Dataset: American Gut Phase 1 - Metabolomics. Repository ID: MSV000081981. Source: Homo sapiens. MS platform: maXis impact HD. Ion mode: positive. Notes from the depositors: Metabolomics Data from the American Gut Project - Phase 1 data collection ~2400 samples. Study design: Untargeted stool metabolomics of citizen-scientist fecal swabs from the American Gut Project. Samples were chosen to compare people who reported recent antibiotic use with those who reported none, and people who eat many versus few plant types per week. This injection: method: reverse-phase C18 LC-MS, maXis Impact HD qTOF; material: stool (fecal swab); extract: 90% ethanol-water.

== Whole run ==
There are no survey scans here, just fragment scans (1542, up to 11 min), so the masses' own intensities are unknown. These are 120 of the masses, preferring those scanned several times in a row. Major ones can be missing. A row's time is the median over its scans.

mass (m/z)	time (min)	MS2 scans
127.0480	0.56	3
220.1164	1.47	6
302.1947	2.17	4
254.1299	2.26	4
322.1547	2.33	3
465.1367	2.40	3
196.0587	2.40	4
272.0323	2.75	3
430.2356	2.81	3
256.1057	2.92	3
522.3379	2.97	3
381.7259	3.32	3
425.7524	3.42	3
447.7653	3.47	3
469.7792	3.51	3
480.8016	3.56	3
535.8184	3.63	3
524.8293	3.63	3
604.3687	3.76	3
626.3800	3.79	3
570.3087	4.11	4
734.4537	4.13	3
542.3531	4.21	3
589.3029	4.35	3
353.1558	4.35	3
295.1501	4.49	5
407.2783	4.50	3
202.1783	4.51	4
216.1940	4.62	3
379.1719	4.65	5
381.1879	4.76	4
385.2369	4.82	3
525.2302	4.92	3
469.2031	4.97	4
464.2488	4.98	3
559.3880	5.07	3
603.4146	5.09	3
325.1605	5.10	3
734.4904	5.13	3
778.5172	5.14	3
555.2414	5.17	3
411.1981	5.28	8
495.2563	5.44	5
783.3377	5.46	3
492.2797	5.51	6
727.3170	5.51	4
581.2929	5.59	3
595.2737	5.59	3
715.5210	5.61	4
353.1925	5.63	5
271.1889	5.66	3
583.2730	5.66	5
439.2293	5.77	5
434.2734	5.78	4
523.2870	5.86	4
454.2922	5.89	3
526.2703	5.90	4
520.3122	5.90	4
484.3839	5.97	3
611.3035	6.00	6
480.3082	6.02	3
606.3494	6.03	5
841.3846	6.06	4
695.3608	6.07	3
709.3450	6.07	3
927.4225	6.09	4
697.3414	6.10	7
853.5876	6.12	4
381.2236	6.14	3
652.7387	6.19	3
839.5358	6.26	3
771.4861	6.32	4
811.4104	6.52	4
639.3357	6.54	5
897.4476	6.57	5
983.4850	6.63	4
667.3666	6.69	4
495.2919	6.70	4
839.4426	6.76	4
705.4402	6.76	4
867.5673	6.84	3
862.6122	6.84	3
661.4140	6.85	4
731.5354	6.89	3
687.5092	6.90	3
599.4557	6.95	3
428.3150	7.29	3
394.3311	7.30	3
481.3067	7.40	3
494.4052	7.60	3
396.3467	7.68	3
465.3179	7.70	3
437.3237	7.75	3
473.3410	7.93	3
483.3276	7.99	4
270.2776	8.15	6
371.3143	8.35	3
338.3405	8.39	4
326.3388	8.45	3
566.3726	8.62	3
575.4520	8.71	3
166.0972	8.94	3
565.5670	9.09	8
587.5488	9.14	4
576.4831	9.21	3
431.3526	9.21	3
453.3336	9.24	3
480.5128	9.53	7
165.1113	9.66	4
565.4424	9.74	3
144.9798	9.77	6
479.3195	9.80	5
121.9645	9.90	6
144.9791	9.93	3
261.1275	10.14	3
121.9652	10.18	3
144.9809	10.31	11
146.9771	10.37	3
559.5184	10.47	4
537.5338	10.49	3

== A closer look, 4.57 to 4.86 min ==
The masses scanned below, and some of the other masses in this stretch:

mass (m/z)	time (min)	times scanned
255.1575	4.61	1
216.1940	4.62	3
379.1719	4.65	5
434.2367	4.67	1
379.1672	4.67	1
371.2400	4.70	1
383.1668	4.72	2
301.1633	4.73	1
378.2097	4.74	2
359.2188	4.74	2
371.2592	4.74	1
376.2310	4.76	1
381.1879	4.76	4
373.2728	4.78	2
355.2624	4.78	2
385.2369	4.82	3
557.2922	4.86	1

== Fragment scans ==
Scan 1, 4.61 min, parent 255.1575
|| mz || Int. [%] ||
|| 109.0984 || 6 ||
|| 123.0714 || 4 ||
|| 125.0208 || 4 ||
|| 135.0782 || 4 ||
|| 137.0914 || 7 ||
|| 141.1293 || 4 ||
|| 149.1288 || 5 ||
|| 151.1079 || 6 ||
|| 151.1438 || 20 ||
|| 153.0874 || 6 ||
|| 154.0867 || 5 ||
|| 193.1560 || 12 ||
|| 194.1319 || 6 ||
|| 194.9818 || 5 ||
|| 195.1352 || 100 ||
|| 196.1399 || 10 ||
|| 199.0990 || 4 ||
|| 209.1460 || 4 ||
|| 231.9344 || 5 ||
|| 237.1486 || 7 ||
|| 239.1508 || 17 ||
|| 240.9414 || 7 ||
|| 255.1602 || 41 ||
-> Tentative composition C12H24NaO4+.
Peak formulas, by exact mass: 195.1352 C10H20NaO2+ (C2H4O2 lost); 193.1560 C11H22NaO+ (CH2O3 lost); 153.0874 C7H14NaO2+ (C5H10O2 lost)

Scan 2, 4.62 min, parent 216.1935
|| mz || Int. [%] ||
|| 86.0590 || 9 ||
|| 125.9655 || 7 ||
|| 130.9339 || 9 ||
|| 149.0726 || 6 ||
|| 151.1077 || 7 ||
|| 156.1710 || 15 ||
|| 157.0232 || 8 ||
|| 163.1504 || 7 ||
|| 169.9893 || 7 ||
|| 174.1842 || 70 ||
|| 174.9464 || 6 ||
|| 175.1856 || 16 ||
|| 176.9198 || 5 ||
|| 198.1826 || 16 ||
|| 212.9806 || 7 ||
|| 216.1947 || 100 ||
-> Losses from the precursor: H2O to 198.1826, C2H4O2 to 156.1710. Low-mass fragments fit 174.1842 C10H24NO+, 86.0590 C4H8NO+. No formula scored well. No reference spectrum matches.

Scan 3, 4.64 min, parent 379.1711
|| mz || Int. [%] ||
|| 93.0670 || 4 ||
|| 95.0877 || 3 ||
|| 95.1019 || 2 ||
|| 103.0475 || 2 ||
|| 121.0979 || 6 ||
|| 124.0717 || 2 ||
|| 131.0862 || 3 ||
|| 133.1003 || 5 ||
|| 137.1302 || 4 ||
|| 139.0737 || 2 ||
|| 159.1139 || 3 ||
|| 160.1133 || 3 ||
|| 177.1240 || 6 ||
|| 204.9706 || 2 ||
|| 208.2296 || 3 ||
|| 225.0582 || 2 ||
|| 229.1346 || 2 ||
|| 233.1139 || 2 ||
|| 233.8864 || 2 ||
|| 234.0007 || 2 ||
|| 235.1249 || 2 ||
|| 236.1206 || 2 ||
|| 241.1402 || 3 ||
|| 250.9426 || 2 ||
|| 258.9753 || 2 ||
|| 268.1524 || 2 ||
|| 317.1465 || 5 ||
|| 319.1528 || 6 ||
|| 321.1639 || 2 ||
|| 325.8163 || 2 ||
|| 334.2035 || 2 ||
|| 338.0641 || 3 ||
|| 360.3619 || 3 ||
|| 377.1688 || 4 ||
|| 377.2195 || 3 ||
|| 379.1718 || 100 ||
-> Composition C18H28NaO7+; not identified further. A better scan would help confirm this.

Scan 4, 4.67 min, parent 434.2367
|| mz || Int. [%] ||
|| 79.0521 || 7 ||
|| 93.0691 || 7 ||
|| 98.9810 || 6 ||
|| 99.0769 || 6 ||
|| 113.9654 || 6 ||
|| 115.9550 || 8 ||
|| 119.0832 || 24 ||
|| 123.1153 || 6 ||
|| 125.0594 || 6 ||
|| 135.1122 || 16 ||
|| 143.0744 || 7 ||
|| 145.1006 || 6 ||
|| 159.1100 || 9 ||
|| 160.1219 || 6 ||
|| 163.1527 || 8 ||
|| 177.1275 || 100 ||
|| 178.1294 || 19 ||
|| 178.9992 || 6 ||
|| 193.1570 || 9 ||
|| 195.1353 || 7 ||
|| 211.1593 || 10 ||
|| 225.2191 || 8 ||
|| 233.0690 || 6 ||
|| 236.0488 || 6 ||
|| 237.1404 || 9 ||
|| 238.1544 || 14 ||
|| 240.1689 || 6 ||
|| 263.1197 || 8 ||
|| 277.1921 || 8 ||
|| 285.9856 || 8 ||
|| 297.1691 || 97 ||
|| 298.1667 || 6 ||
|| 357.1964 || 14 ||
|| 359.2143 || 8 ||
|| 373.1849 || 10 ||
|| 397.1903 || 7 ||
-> Composition C20H36NO9+; not identified further. A better scan would help confirm this.
Peak formulas, by exact mass: 373.1849 C18H29O8+ (C2H7NO lost); 297.1691 C16H25O5+ (C4H11NO4 lost); 238.1544 C14H22O3+•; 177.1275 C12H17O+; 145.1006 C11H13+; 125.0594 C7H9O2+; 93.0691 C7H9+

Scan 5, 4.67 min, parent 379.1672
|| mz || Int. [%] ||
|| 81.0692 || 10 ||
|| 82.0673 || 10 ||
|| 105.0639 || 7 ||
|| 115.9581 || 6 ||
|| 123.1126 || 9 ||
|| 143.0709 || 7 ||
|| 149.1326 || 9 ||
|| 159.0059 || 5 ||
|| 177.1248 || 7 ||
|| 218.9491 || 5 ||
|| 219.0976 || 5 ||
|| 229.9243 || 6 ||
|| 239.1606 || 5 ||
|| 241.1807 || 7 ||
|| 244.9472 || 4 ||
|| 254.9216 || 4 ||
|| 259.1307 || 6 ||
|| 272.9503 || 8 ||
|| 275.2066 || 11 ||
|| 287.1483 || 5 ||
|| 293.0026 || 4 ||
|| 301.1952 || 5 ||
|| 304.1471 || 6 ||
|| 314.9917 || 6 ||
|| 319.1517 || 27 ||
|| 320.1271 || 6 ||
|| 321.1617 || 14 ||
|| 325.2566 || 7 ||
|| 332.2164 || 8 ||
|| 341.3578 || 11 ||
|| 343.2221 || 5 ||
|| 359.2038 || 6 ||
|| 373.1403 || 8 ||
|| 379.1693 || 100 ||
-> Tentative composition C19H27N2O4S+. A better scan would help confirm this.

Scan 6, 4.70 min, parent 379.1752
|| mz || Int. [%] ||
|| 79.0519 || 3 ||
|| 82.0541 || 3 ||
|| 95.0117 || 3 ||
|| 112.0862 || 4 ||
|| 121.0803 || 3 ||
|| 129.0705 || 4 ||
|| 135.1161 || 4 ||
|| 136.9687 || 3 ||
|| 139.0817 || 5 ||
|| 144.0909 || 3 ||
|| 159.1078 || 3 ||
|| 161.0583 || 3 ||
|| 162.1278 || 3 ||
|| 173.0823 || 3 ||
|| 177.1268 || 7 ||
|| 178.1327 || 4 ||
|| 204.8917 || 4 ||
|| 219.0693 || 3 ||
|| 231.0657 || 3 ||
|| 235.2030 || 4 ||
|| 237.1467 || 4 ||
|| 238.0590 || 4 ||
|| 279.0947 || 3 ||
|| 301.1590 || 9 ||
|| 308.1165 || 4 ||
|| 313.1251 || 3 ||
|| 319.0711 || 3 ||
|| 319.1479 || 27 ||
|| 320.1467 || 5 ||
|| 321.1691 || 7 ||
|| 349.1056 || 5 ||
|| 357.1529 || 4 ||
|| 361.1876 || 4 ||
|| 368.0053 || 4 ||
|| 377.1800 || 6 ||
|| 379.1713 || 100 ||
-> Low-mass fragments fit 162.1278 C11H16N+, 135.1161 C10H15+, 129.0705 C10H9+, 112.0862 C5H10N3+. No formula scored well. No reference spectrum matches.

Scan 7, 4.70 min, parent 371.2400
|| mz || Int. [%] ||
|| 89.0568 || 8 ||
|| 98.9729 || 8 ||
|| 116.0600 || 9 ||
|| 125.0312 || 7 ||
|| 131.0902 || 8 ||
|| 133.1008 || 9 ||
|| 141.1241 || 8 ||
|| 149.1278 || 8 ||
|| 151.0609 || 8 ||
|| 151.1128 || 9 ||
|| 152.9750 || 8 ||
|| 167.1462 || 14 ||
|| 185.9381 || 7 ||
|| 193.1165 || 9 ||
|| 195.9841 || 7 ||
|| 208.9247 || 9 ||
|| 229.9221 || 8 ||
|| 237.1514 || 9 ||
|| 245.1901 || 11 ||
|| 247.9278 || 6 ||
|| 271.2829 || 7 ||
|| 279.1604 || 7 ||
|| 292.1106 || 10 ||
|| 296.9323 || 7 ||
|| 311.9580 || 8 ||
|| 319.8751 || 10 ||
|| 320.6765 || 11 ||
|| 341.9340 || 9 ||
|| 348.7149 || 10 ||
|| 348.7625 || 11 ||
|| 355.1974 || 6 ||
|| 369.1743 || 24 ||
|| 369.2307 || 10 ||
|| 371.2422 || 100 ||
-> Low-mass fragments fit 149.1278 C6H17N2O2+, 133.1008 C10H13+. No formula scored well. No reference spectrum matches.

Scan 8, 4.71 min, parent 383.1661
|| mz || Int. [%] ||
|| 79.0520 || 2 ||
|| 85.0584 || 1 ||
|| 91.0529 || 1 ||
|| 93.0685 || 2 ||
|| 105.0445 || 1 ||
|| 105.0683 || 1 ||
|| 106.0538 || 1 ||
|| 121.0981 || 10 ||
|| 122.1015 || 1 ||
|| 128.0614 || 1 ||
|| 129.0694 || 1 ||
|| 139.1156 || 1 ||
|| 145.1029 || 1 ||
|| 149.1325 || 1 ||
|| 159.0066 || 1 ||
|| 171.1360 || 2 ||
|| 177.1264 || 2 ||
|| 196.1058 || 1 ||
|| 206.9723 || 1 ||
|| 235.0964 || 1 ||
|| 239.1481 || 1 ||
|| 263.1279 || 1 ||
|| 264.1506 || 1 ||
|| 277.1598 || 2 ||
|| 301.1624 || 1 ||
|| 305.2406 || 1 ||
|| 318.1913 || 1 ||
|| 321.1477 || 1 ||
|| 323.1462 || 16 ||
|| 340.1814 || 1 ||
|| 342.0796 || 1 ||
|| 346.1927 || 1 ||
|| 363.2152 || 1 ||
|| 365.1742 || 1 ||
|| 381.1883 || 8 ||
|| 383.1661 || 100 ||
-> Tentative composition C17H28NaO8+. A better scan would help confirm this.
Peak formulas, by exact mass: 383.1661 C17H28NaO8+ (precursor); 323.1462 C15H24NaO6+ (C2H4O2 lost); 263.1279 C15H19O4+; 239.1481 C10H23O6+ (C7H5NaO2 lost); 177.1264 C12H17O+; 149.1325 C11H17+; 129.0694 C10H9+

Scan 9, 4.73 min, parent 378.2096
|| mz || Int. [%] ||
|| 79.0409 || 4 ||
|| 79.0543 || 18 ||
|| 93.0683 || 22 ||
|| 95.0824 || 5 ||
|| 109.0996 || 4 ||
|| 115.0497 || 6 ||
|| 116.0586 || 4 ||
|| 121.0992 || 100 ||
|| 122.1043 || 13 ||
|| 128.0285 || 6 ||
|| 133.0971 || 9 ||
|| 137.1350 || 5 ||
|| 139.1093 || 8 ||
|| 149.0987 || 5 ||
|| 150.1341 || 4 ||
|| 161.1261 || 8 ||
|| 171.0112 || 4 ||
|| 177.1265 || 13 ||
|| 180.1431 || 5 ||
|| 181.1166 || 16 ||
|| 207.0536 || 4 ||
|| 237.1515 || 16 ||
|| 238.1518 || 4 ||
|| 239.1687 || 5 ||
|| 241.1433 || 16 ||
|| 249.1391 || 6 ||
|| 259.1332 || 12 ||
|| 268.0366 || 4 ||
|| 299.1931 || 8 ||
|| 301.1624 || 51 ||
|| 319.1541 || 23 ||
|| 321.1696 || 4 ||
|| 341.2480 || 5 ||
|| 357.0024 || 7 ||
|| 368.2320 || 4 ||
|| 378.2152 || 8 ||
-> Tentative composition C17H32NO8+. A better scan would help confirm this. Much of the strong signal is not assigned to this ion.

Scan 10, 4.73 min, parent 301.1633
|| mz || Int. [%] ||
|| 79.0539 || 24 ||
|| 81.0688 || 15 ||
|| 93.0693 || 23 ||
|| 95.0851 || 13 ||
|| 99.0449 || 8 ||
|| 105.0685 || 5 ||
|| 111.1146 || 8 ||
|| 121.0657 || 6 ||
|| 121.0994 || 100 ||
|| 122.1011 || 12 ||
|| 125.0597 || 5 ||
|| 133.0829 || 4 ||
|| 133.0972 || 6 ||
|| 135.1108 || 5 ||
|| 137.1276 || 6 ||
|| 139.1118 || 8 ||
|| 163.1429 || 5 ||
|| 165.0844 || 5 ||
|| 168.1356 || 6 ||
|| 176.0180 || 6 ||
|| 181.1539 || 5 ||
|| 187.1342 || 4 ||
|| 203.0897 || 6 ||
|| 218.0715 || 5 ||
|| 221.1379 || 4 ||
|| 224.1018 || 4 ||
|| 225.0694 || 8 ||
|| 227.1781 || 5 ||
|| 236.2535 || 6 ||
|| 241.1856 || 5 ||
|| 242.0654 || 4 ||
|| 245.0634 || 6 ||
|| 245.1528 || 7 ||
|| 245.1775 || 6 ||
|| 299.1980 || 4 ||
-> Tentative composition C15H25O6+.

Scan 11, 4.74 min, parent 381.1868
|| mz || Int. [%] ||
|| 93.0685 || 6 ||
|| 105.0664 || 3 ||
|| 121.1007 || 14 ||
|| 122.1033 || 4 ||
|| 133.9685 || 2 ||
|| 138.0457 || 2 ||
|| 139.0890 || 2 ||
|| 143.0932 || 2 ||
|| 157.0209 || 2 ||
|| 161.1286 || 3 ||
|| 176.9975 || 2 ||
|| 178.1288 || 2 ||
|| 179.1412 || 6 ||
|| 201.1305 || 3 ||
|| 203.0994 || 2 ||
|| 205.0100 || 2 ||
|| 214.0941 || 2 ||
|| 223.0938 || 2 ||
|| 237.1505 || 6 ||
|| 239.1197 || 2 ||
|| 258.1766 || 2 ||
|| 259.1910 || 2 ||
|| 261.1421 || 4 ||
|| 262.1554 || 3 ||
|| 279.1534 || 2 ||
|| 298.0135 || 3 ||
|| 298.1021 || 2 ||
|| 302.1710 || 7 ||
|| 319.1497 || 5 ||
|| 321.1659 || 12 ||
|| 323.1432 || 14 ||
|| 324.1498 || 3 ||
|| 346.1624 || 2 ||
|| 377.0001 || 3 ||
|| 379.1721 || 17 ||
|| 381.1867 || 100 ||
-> Composition C18H30NaO7+; not identified further. A better scan would help confirm this.

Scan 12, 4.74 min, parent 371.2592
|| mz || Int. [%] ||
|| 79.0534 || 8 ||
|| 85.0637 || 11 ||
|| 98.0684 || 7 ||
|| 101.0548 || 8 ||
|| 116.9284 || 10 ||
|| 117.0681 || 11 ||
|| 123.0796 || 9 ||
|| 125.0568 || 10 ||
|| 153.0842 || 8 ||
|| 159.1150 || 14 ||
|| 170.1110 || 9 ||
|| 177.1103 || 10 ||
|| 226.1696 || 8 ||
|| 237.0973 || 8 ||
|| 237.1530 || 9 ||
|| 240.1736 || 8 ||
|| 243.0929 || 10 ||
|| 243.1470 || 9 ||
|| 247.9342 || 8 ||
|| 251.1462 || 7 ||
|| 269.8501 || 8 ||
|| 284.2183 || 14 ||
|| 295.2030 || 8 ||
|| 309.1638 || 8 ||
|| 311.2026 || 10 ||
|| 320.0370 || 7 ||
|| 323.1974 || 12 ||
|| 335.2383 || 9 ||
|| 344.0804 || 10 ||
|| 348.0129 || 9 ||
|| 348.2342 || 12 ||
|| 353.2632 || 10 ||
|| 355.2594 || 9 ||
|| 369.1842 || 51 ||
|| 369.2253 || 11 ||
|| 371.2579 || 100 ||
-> Tentative composition C24H35O3+. A better scan would help confirm this.

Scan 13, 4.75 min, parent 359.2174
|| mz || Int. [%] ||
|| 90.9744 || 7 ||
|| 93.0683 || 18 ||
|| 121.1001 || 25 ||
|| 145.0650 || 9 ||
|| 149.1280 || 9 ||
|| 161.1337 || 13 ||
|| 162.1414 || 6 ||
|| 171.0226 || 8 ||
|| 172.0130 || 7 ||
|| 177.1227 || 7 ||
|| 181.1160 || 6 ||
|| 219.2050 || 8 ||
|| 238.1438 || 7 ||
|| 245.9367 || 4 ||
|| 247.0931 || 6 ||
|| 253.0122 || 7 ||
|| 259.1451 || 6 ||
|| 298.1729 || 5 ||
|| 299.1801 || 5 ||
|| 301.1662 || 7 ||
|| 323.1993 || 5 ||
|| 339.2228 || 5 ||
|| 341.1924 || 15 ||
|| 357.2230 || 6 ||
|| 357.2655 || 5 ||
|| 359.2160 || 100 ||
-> Low-mass fragments fit 149.1280 C6H17N2O2+, 121.1001 C9H13+. No formula scored well. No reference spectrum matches.

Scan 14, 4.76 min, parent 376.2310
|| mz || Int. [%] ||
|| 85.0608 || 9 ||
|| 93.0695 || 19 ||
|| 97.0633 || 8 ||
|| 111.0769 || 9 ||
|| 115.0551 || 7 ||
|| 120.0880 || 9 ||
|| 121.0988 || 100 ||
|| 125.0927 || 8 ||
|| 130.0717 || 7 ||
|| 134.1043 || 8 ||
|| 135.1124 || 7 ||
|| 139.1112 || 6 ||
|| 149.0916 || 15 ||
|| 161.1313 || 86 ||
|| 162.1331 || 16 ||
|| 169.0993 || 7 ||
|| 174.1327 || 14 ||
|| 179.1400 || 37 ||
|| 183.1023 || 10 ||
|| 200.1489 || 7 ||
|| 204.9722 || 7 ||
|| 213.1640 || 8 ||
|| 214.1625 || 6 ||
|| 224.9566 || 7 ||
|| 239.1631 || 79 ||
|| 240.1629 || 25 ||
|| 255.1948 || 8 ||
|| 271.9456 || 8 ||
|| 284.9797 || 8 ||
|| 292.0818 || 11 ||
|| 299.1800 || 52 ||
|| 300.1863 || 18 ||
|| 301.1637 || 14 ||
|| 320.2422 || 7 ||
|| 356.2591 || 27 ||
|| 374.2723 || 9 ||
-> Tentative composition C18H34NO7+. A better scan would help confirm this. Much of the strong signal is not assigned to this ion.

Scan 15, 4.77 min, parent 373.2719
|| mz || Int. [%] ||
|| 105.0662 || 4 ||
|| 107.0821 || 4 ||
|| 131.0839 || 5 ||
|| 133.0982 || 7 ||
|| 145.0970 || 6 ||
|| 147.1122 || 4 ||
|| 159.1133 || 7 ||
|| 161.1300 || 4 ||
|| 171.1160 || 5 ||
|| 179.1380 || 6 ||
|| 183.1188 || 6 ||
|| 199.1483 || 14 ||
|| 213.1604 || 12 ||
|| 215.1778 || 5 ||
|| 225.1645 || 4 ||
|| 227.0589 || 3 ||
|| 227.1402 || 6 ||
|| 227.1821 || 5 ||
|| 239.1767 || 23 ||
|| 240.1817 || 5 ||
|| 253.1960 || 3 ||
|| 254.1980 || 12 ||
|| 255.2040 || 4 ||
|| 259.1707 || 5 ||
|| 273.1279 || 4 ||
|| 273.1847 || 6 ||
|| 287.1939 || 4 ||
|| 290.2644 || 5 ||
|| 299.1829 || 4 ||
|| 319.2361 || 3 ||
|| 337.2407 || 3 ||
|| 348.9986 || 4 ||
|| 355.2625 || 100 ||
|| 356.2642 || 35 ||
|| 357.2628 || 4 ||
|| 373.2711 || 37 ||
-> Composition C24H37O3+; not identified further. A better scan would help confirm this.
Peak formulas, by exact mass: 373.2711 C24H37O3+ (precursor); 355.2625 C24H35O2+ (H2O lost); 273.1847 C18H25O2+ (C6H12O lost); 215.1778 C16H23+ (C8H14O3 lost); 199.1483 C15H19+ (C9H18O3 lost); 171.1160 C13H15+

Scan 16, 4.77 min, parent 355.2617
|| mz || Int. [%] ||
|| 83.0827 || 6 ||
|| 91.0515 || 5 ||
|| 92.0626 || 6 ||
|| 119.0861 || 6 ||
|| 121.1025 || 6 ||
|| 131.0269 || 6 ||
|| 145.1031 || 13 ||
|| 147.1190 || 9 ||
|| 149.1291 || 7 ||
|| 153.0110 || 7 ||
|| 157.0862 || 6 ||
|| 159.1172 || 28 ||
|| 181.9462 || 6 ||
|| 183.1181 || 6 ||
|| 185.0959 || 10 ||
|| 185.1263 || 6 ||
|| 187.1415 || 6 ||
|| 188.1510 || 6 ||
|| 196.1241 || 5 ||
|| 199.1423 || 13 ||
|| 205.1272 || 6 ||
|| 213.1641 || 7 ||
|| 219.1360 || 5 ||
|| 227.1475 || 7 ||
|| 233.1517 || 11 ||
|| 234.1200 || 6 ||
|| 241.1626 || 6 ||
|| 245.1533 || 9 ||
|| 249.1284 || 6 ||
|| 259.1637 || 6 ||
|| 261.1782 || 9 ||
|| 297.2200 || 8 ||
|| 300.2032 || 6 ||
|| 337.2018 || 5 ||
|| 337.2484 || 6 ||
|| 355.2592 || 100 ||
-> Low-mass fragments fit 159.1172 C12H15+, 119.0861 C9H11+. No formula scored well. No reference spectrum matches.

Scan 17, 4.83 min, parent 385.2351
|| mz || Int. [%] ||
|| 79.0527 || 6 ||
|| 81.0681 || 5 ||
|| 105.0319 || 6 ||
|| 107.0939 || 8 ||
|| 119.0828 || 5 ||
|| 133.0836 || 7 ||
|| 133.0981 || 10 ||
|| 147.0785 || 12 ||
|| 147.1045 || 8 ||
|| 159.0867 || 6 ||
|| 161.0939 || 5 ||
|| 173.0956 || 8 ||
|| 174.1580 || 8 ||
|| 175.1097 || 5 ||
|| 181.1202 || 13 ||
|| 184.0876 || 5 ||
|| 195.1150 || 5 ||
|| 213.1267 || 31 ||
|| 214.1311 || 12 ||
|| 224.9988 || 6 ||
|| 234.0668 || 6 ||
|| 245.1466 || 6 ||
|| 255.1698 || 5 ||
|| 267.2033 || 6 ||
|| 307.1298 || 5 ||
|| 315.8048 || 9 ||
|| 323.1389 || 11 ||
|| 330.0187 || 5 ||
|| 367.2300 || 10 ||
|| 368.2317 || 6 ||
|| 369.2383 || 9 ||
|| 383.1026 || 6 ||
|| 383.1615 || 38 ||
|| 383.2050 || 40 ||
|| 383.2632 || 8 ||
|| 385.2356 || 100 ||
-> Tentative composition C24H33O4+. A better scan would help confirm this.

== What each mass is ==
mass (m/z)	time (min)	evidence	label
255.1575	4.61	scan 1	tentatively C12H24NaO4+
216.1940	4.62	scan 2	unknown
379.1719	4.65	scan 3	probably C18H28NaO7+
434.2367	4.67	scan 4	probably C20H36NO9+
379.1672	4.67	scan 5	tentatively C19H27N2O4S+
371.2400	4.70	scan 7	unknown
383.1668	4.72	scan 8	tentatively C17H28NaO8+
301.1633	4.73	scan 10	tentatively C15H25O6+
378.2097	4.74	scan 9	tentatively C17H32NO8+ (the spectrum may be mixed)
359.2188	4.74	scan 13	unknown
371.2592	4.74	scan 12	tentatively C24H35O3+
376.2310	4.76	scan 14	tentatively C18H34NO7+ (the spectrum may be mixed)
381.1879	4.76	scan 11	probably C18H30NaO7+
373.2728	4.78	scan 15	probably C24H37O3+
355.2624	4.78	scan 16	unknown
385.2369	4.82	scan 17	tentatively C24H33O4+
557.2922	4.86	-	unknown